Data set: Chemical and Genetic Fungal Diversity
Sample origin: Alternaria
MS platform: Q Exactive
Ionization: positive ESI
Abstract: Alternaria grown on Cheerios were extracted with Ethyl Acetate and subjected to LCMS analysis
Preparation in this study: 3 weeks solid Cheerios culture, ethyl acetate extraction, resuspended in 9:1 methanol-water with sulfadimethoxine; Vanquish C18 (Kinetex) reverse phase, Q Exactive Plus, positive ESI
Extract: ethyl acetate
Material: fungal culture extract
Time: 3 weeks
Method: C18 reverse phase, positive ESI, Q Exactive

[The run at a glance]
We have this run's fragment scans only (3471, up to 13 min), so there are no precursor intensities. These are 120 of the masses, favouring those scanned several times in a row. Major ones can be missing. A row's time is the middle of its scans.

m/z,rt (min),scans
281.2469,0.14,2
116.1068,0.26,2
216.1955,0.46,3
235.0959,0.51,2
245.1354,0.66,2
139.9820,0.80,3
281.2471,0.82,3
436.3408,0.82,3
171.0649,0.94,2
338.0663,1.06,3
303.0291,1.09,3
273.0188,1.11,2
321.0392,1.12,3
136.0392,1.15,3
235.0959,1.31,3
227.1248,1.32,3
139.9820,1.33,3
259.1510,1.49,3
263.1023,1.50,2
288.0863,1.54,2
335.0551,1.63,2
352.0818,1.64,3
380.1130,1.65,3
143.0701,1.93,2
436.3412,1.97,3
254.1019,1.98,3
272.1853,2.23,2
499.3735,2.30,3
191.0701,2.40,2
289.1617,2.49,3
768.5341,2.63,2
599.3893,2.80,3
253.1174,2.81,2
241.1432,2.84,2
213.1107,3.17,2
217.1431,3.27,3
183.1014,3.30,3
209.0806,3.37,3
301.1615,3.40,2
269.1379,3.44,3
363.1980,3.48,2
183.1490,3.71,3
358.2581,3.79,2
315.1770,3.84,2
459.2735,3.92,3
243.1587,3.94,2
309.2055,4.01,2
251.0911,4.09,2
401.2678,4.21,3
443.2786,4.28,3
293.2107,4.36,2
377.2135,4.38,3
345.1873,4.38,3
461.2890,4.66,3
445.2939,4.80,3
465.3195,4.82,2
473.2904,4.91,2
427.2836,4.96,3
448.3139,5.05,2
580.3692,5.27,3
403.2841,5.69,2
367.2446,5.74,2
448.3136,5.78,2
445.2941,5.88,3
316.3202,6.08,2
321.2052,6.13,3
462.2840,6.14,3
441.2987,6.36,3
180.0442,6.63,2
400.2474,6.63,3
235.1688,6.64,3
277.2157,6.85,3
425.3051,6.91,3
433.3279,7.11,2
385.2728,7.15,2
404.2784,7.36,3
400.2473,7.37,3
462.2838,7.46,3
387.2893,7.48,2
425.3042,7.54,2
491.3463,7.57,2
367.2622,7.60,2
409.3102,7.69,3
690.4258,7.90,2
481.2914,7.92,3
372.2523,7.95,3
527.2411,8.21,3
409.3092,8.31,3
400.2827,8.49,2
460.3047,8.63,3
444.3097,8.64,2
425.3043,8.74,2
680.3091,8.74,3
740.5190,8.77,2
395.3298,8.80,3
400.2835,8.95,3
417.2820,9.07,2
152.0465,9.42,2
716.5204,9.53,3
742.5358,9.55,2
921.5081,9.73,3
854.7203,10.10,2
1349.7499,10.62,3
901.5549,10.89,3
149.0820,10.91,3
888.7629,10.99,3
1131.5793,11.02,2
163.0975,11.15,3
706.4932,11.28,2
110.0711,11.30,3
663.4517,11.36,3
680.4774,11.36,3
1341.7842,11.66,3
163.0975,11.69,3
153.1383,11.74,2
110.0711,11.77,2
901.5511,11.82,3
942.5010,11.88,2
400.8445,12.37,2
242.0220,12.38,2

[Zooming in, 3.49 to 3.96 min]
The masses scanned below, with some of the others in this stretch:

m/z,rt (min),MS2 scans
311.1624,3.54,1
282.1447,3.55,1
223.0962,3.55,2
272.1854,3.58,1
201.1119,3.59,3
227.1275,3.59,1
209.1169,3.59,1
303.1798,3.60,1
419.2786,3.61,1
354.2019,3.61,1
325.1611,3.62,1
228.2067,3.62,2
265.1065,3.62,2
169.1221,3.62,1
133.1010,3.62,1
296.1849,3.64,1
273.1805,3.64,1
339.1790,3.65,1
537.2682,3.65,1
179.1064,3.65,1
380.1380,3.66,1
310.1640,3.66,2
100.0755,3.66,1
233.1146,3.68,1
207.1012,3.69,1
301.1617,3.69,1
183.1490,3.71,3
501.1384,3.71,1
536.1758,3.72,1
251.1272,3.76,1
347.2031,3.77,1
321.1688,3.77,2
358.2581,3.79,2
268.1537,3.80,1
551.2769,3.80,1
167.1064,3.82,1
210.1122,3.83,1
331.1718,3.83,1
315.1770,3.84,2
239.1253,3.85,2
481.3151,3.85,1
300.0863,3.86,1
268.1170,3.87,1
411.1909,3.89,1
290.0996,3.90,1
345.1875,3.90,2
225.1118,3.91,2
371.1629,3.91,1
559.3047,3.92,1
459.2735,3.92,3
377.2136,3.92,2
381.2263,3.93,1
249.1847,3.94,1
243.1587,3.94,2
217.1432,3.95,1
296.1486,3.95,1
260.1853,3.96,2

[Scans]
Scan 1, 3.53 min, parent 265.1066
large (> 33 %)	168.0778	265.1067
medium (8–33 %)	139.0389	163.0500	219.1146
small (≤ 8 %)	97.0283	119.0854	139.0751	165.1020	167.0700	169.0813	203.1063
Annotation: Ion formula C14H17O5+; adduct and structure open. (p = 0.99).
Assigned peaks: 97.0283 = C5H5O2+ (C9H12O3 lost); 119.0854 = C9H11+ (C5H6O5 lost); 139.0389 = C7H7O3+ (C7H10O2 lost); 139.0751 = C8H11O2+ (C6H6O3 lost); 167.0700 = C9H11O3+ (C5H6O2 lost); 168.0778 = C9H12O3+•; 203.1063 = C13H15O2+ (CH2O3 lost); 265.1067 = C14H17O5+ (precursor)

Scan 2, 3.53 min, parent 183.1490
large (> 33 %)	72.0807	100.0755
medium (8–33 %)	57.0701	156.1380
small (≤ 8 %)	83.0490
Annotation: Ion formula C10H19N2O+; adduct and structure open. (p = 1.00).
Assigned peaks: 57.0701 = C4H9+ (C6H10N2O lost); 72.0807 = C4H10N+ (C6H9NO lost); 83.0490 = C5H7O+ (C5H12N2 lost); 100.0755 = C5H10NO+ (C5H9N lost); 156.1380 = C9H18NO+ (HCN lost)

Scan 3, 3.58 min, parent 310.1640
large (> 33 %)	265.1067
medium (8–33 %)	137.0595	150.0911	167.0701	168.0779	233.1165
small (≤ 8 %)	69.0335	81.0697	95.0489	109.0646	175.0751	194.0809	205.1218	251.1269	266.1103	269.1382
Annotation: Ion formula C16H24NO5+; adduct and structure open. (p = 0.95).
Assigned peaks: 69.0335 = C4H5O+; 81.0697 = C6H9+; 95.0489 = C6H7O+; 109.0646 = C7H9O+; 137.0595 = C8H9O2+ (C8H15NO3 lost); 150.0911 = C9H12NO+ (C7H12O4 lost); 167.0701 = C9H11O3+ (C7H13NO2 lost); 168.0779 = C9H12O3+•; 175.0751 = C11H11O2+ (C5H13NO3 lost); 194.0809 = C10H12NO3+ (C6H12O2 lost); 205.1218 = C13H17O2+ (C3H7NO3 lost); 233.1165 = C14H17O3+ (C2H7NO2 lost); 251.1269 = C14H19O4+ (C2H5NO lost); 265.1067 = C14H17O5+ (C2H7N lost); 269.1382 = C14H21O5+ (C2H3N lost)

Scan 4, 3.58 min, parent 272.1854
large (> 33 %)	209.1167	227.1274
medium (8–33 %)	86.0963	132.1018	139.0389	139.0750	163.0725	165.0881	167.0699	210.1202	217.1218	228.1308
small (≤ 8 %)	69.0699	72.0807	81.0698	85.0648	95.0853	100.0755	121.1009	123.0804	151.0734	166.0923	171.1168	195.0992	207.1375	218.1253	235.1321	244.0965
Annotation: Ion formula C14H26NO4+; adduct and structure open. (p = 0.98).
Assigned peaks: 69.0699 = C5H9+; 81.0698 = C6H9+ (C8H17NO4 lost); 85.0648 = C5H9O+ (C9H17NO3 lost); 95.0853 = C7H11+ (C7H15NO4 lost); 121.1009 = C9H13+ (C5H13NO4 lost); 123.0804 = C8H11O+ (C6H15NO3 lost); 139.0389 = C7H7O3+; 139.0750 = C8H11O2+ (C6H15NO2 lost); 171.1168 = C13H15+; 207.1375 = C13H19O2+; 209.1167 = C12H17O3+; 227.1274 = C12H19O4+ (C2H7N lost)

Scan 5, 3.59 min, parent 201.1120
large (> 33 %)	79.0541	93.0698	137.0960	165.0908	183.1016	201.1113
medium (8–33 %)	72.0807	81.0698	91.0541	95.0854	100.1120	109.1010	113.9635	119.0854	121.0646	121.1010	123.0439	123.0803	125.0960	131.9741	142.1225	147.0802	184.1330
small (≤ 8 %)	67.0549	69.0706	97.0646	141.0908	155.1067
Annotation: Ion formula C10H17O4+; adduct and structure open. (p = 1.00).
Assigned peaks: 67.0549 = C5H7+ (C5H10O4 lost); 69.0706 = C5H9+ (C5H8O4 lost); 79.0541 = C6H7+ (C4H10O4 lost); 81.0698 = C6H9+ (C4H8O4 lost); 91.0541 = C7H7+; 93.0698 = C7H9+ (C3H8O4 lost); 95.0854 = C7H11+ (C3H6O4 lost); 97.0646 = C6H9O+ (C4H8O3 lost); 109.1010 = C8H13+ (C2H4O4 lost); 119.0854 = C9H11+; 121.0646 = C8H9O+; 121.1010 = C9H13+ (CH4O4 lost); 123.0439 = C7H7O2+; 123.0803 = C8H11O+ (C2H6O3 lost); 125.0960 = C8H13O+ (C2H4O3 lost); 137.0960 = C9H13O+ (CH2O2 + H2O lost); 141.0908 = C8H13O2+ (C2H4O2 lost); 147.0802 = C10H11O+ (3 H2O lost); 155.1067 = C9H15O2+ (CH2O2 lost); 165.0908 = C10H13O2+ (2 H2O lost); 183.1016 = C10H15O3+ (H2O lost); 201.1113 = C10H17O4+ (precursor)

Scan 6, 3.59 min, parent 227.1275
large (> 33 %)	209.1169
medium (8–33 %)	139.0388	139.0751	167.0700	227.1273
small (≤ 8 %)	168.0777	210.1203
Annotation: Ion formula C12H19O4+; adduct and structure open. (p = 1.00).
Assigned peaks: 139.0388 = C7H7O3+ (C5H12O lost); 139.0751 = C8H11O2+ (C4H8O2 lost); 167.0700 = C9H11O3+ (C3H8O lost); 209.1169 = C12H17O3+ (H2O lost); 227.1273 = C12H19O4+ (precursor)

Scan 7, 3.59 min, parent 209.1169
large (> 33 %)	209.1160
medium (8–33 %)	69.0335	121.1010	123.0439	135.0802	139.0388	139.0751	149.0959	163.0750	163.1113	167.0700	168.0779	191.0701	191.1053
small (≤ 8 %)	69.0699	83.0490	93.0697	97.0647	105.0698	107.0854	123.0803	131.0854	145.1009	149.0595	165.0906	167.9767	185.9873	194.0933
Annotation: Ion formula C12H17O3+; adduct and structure open. (p = 1.00).
Assigned peaks: 69.0335 = C4H5O+ (C8H12O2 lost); 69.0699 = C5H9+ (C7H8O3 lost); 83.0490 = C5H7O+ (C7H10O2 lost); 93.0697 = C7H9+ (C5H8O3 lost); 97.0647 = C6H9O+ (C6H8O2 lost); 105.0698 = C8H9+ (C4H8O3 lost); 107.0854 = C8H11+ (C4H6O3 lost); 121.1010 = C9H13+ (C3H4O3 lost); 123.0439 = C7H7O2+ (C5H10O lost); 123.0803 = C8H11O+ (C4H6O2 lost); 131.0854 = C10H11+ (C2H6O3 lost); 135.0802 = C9H11O+ (C3H6O2 lost); 139.0388 = C7H7O3+ (C5H10 lost); 139.0751 = C8H11O2+ (C4H6O lost); 145.1009 = C11H13+ (CH2O2 + H2O lost); 149.0595 = C9H9O2+ (C3H8O lost); 149.0959 = C10H13O+ (C2H4O2 lost); 163.0750 = C10H11O2+ (C2H6O lost); 163.1113 = C11H15O+ (CH2O2 lost); 165.0906 = C10H13O2+ (C2H4O lost); 167.0700 = C9H11O3+ (C3H6 lost); 168.0779 = C9H12O3+•; 194.0933 = C11H14O3+•; 209.1160 = C12H17O3+ (precursor)

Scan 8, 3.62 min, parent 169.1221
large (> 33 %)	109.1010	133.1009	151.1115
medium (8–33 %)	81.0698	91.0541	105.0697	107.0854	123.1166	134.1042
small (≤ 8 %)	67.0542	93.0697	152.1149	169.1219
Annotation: Ion formula C10H17O2+; adduct and structure open. (p = 1.00).
Assigned peaks: 67.0542 = C5H7+ (C5H10O2 lost); 81.0698 = C6H9+ (C4H8O2 lost); 91.0541 = C7H7+; 93.0697 = C7H9+ (C3H8O2 lost); 105.0697 = C8H9+; 107.0854 = C8H11+ (C2H6O2 lost); 109.1010 = C8H13+ (C2H4O2 lost); 123.1166 = C9H15+ (CH2O2 lost); 133.1009 = C10H13+ (2 H2O lost); 151.1115 = C10H15O+ (H2O lost); 169.1219 = C10H17O2+ (precursor)

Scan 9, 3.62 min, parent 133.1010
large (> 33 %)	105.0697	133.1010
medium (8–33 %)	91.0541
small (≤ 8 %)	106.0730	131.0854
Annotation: Ion formula C10H13+; adduct and structure open. (p = 1.00).
Assigned peaks: 91.0541 = C7H7+ (C3H6 lost); 105.0697 = C8H9+ (C2H4 lost); 133.1010 = C10H13+ (precursor)

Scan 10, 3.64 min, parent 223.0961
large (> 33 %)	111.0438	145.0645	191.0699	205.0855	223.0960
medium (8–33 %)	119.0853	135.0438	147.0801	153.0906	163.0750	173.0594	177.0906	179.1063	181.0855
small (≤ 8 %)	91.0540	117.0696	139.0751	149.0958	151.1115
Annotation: Ion formula C12H15O4+; adduct and structure open. (p = 1.00).
Assigned peaks: 91.0540 = C7H7+ (C5H8O4 lost); 111.0438 = C6H7O2+ (C6H8O2 lost); 117.0696 = C9H9+ (C3H6O4 lost); 119.0853 = C9H11+ (C3H4O4 lost); 135.0438 = C8H7O2+ (C4H8O2 lost); 139.0751 = C8H11O2+ (C4H4O2 lost); 145.0645 = C10H9O+ (C2H6O3 lost); 147.0801 = C10H11O+ (C2H4O3 lost); 149.0958 = C10H13O+ (C2H2O3 lost); 151.1115 = C10H15O+ (C2O3 lost); 153.0906 = C9H13O2+ (C3H2O2 lost); 163.0750 = C10H11O2+ (C2H4O2 lost); 173.0594 = C11H9O2+; 177.0906 = C11H13O2+ (CH2O2 lost); 179.1063 = C11H15O2+ (CO2 lost); 181.0855 = C10H13O3+ (C2H2O lost); 191.0699 = C11H11O3+ (CH4O lost); 205.0855 = C12H13O3+ (H2O lost); 223.0960 = C12H15O4+ (precursor)

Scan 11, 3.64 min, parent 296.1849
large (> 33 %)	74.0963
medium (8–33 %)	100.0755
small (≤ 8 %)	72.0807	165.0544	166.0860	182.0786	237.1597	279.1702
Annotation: Ion formula C16H26NO4+; adduct and structure open. (p = 0.97).
Assigned peaks: 72.0807 = C4H10N+; 74.0963 = C4H12N+; 100.0755 = C5H10NO+ (C11H16O3 lost); 165.0544 = C9H9O3+ (C7H17NO lost); 166.0860 = C9H12NO2+ (C7H14O2 lost)

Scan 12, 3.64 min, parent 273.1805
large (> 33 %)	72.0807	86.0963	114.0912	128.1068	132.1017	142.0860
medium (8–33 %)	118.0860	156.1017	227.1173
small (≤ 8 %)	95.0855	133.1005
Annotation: Likely formula C13H24N2O4 ([M+H]+, ion C13H25N2O4+). (p = 0.98). Likely class: Carboxylic acids and derivatives.
Assigned peaks: 72.0807 = C4H10N+; 86.0963 = C5H12N+ (C8H13NO4 lost); 95.0855 = C7H11+ (C6H14N2O4 lost); 114.0912 = C6H12NO+ (C7H13NO3 lost); 118.0860 = C5H12NO2+ (C8H13NO2 lost); 128.1068 = C7H14NO+ (C6H11NO3 lost); 132.1017 = C6H14NO2+ (C7H11NO2 lost); 133.1005 = C10H13+; 142.0860 = C7H12NO2+ (C6H13NO2 lost); 156.1017 = C8H14NO2+ (C5H11NO2 lost)
Candidates for C13H24N2O4 [M+H]+, with the chance of each: CC(=O)NC(CC(C)C)C(=O)NC(C(=O)O)C(C)C: 5%; CCC(C)C(NC(C)=O)C(=O)NC(C(=O)O)C(C)C (in silico): 5%; CC(=O)NC(C(=O)NC(CC(C)C)C(=O)O)C(C)C: 4%; not listed: 86%

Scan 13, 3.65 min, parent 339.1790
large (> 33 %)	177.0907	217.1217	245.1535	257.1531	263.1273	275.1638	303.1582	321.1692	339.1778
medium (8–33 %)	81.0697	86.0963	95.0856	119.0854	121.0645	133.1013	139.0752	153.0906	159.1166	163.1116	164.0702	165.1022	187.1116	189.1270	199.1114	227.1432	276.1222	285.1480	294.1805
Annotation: Ion C18H27O6+; neutral C18H26O6, RDBE 6; structure open.
Assigned peaks: 81.0697 = C6H9+; 95.0856 = C7H11+; 119.0854 = C9H11+; 121.0645 = C8H9O+; 133.1013 = C10H13+; 139.0752 = C8H11O2+; 153.0906 = C9H13O2+ (C9H14O4 lost); 159.1166 = C12H15+ (C6H12O6 lost); 163.1116 = C11H15O+ (C7H12O5 lost); 177.0907 = C11H13O2+ (C7H14O4 lost); 187.1116 = C13H15O+ (C5H12O5 lost); 189.1270 = C13H17O+ (C5H10O5 lost); 217.1217 = C14H17O2+ (C4H10O4 lost); 227.1432 = C16H19O+; 245.1535 = C16H21O2+ (C2H6O4 lost); 257.1531 = C17H21O2+; 263.1273 = C15H19O4+ (C3H8O2 lost); 275.1638 = C17H23O3+ (CH2O2 + H2O lost); 285.1480 = C18H21O3+ (3 H2O lost); 303.1582 = C18H23O4+ (2 H2O lost); 321.1692 = C18H25O5+ (H2O lost); 339.1778 = C18H27O6+ (precursor)

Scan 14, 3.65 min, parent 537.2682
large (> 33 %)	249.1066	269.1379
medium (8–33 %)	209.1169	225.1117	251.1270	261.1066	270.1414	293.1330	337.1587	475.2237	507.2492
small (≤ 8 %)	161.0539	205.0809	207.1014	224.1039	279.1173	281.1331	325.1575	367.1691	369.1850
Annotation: Ion formula C28H41O10+; adduct and structure open. (p = 0.99).
Assigned peaks: 207.1014 = C12H15O3+; 209.1169 = C12H17O3+; 225.1117 = C12H17O4+; 251.1270 = C14H19O4+; 269.1379 = C14H21O5+; 279.1173 = C22H15+; 293.1330 = C23H17+

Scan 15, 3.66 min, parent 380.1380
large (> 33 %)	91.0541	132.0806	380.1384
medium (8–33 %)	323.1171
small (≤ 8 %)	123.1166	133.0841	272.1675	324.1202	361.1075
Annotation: [M+H]+ of C24H17N3O2. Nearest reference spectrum Benzomalvin B, CN1C(=O)c2ccccc2-n2c(nc3ccccc3c2=O)C1=Cc1ccccc1; the fit is partial, so an isomer is as likely.
Assigned peaks: 91.0541 = C7H7+; 132.0806 = C9H10N+; 323.1171 = C22H15N2O+ (C2H3NO lost); 380.1384 = C24H18N3O2+ (precursor)

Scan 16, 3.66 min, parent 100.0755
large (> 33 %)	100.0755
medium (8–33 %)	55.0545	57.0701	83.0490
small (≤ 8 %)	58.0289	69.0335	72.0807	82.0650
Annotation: Ion formula C5H10NO+; adduct and structure open. (p = 1.00).
Assigned peaks: 55.0545 = C4H7+ (CH3NO lost); 57.0701 = C4H9+ (HNCO lost); 58.0289 = C2H4NO+ (C3H6 lost); 69.0335 = C4H5O+ (CH5N lost); 72.0807 = C4H10N+ (CO lost); 82.0650 = C5H8N+ (H2O lost); 83.0490 = C5H7O+ (NH3 lost); 100.0755 = C5H10NO+ (precursor)

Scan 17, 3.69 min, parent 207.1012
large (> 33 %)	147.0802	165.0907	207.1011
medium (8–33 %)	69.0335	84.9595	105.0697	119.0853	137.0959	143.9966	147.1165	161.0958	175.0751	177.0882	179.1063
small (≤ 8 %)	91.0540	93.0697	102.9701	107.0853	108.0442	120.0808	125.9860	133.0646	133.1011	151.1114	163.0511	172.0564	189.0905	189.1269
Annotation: Ion formula C12H15O3+; adduct and structure open. (p = 0.99).
Assigned peaks: 69.0335 = C4H5O+ (C8H10O2 lost); 91.0540 = C7H7+ (C5H8O3 lost); 93.0697 = C7H9+ (C5H6O3 lost); 105.0697 = C8H9+ (C4H6O3 lost); 107.0853 = C8H11+ (C4H4O3 lost); 119.0853 = C9H11+ (C3H4O3 lost); 133.0646 = C9H9O+ (C3H6O2 lost); 133.1011 = C10H13+ (C2H2O3 lost); 137.0959 = C9H13O+ (C3H2O2 lost); 147.0802 = C10H11O+ (C2H4O2 lost); 151.1114 = C10H15O+ (C2O2 lost); 161.0958 = C11H13O+ (CH2O2 lost); 165.0907 = C10H13O2+ (C2H2O lost); 175.0751 = C11H11O2+ (CH4O lost); 179.1063 = C11H15O2+ (CO lost); 189.0905 = C12H13O2+ (H2O lost); 207.1011 = C12H15O3+ (precursor)

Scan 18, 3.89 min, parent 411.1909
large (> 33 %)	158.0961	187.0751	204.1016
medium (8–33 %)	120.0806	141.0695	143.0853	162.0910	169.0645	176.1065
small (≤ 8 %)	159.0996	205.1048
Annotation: Likely formula C23H26N2O5 ([M+H]+, ion C23H27N2O5+). (p = 0.96).
Assigned peaks: 120.0806 = C8H10N+; 141.0695 = C11H9+; 143.0853 = C11H11+; 158.0961 = C11H12N+; 162.0910 = C10H12NO+; 169.0645 = C12H9O+; 176.1065 = C11H14NO+; 187.0751 = C12H11O2+; 204.1016 = C12H14NO2+

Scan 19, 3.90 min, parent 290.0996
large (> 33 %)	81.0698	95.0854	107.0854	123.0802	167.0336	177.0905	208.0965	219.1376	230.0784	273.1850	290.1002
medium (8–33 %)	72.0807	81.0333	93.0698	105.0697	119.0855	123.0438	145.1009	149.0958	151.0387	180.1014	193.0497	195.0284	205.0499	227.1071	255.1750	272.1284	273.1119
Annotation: Ion formula probably C13H17NNaO5+. This scan alone may not settle the call. (p = 0.83).
Assigned peaks: 72.0807 = C4H10N+; 81.0333 = C5H5O+; 81.0698 = C6H9+; 93.0698 = C7H9+ (C6H8NNaO5 lost); 95.0854 = C7H11+ (C6H6NNaO5 lost); 105.0697 = C8H9+ (C5H8NNaO5 lost); 107.0854 = C8H11+ (C5H6NNaO5 lost); 119.0855 = C9H11+ (C4H6NNaO5 lost); 123.0438 = C7H7O2+ (C6H10NNaO3 lost); 123.0802 = C8H11O+ (C5H6NNaO4 lost); 145.1009 = C11H13+ (C2H4NNaO5 lost); 149.0958 = C10H13O+ (C3H4NNaO4 lost); 151.0387 = C8H7O3+ (C5H10NNaO2 lost); 167.0336 = C8H7O4+ (C5H10NNaO lost); 177.0905 = C11H13O2+ (C2H4NNaO3 lost); 180.1014 = C10H14NO2+ (C3H3NaO3 lost); 193.0497 = C10H9O4+ (C3H8NNaO lost); 195.0284 = C9H7O5+ (C4H10NNa lost); 205.0499 = C11H9O4+; 208.0965 = C11H14NO3+ (C2H3NaO2 lost); 230.0784 = C11H13NNaO3+ (C2H4O2 lost); 290.1002 = C13H17NNaO5+ (precursor)

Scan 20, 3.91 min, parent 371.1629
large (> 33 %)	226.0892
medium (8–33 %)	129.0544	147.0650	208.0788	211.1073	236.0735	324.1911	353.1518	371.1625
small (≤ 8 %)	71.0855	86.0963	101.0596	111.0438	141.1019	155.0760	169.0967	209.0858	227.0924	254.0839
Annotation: Formula candidates: C17H27N2O5S+ 0.78. The first would be C17H26N2O5S as [M+H]+. Under C17H27N2O5S+: fragments: 353.1518 C17H25N2O4S+, 254.0839 C12H16NO3S+, 236.0735 C12H14NO2S+, 226.0892 C11H16NO2S+, 211.1073 C10H15N2O3+, 208.0788 C11H14NOS+, 169.0967 C8H13N2O2+, 147.0650 C6H11O4+, 141.1019 C7H13N2O+, 129.0544 C6H9O3+, 111.0438 C6H7O2+, 101.0596 C5H9O2+, 86.0963 C5H12N+, 71.0855 C5H11+. Losses from the precursor: H2O to 353.1518.

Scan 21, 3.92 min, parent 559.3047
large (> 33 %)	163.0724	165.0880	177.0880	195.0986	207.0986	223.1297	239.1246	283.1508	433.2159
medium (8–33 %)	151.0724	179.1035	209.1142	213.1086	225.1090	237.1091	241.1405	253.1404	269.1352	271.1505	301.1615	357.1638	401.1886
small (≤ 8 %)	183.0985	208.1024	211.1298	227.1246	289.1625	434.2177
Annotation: Not annotated.

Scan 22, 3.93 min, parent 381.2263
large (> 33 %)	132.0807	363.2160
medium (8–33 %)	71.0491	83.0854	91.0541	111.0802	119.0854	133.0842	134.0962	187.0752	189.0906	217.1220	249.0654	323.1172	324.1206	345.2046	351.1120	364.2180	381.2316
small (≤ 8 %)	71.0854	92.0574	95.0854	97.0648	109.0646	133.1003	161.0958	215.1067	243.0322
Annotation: Likely formula C21H32O6 ([M+H]+, ion C21H33O6+). (p = 0.76).
Assigned peaks: 71.0491 = C4H7O+; 71.0854 = C5H11+; 83.0854 = C6H11+; 91.0541 = C7H7+; 95.0854 = C7H11+; 97.0648 = C6H9O+; 109.0646 = C7H9O+; 111.0802 = C7H11O+; 119.0854 = C9H11+; 133.1003 = C10H13+; 161.0958 = C11H13O+; 187.0752 = C12H11O2+; 189.0906 = C12H13O2+ (C9H20O4 lost); 217.1220 = C14H17O2+ (C7H16O4 lost); 345.2046 = C21H29O4+ (2 H2O lost); 363.2160 = C21H31O5+ (H2O lost)

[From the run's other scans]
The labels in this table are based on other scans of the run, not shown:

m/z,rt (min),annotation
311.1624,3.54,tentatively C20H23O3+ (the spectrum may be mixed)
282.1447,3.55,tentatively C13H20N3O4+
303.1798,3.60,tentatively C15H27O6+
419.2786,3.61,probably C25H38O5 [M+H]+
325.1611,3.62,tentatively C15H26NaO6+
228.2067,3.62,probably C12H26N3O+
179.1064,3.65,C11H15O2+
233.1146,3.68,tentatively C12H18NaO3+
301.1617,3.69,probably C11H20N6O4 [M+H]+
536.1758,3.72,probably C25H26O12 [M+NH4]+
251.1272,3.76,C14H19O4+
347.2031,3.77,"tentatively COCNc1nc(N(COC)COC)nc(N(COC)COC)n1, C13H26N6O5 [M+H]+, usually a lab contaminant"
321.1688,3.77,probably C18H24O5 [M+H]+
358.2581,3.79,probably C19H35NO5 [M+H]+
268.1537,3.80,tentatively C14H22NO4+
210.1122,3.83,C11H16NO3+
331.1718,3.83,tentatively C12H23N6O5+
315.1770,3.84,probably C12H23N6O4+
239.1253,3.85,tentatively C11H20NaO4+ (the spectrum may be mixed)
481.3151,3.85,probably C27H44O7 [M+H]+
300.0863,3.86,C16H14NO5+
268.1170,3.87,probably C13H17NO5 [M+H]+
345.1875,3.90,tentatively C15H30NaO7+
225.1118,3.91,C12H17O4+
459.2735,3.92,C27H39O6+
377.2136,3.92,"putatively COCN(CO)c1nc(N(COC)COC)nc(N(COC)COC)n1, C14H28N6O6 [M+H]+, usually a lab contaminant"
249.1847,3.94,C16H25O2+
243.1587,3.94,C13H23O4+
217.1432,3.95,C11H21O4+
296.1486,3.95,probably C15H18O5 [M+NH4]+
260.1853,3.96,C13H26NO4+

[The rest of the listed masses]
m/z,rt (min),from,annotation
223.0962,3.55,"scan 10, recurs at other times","C12H15O4+ (perhaps background, or a peak's tail)"
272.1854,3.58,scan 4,C14H26NO4+
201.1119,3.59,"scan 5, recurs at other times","C10H17O4+ (perhaps background, or a peak's tail)"
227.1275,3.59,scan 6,C12H19O4+
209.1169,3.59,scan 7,C12H17O3+
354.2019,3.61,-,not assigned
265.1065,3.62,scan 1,C14H17O5+
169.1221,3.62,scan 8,C10H17O2+
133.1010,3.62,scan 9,C10H13+
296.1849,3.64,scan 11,C16H26NO4+
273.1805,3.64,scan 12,probably C13H24N2O4 [M+H]+
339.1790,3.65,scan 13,C18H27O6+
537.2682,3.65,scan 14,C28H41O10+
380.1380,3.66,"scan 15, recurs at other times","tentatively Benzomalvin B or an isomer, C24H17N3O2 [M+H]+ (perhaps background, or a peak's tail)"
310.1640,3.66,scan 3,C16H24NO5+
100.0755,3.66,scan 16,C5H10NO+
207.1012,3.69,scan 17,C12H15O3+
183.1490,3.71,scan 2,C10H19N2O+
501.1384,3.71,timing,probably [M+H-H2O]+ of the molecule that gives 536.1758 (C25H26O12)
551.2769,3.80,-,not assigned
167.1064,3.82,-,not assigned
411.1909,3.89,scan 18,probably C23H26N2O5 [M+H]+
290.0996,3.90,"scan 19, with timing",probably [M+Na]+ of the molecule that gives 268.1170 (C13H17NO5)
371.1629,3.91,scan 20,not assigned
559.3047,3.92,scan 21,not assigned
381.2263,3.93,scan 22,probably C21H32O6 [M+H]+

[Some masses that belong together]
- At 3.72 min, 2 masses probably come from one molecule, C25H26O12: 536.1758 [M+NH4]+ and 501.1384 [M+H-H2O]+.
- At 3.87 min, 2 masses probably come from one molecule, C13H17NO5: 268.1170 [M+H]+ and 290.0996 [M+Na]+.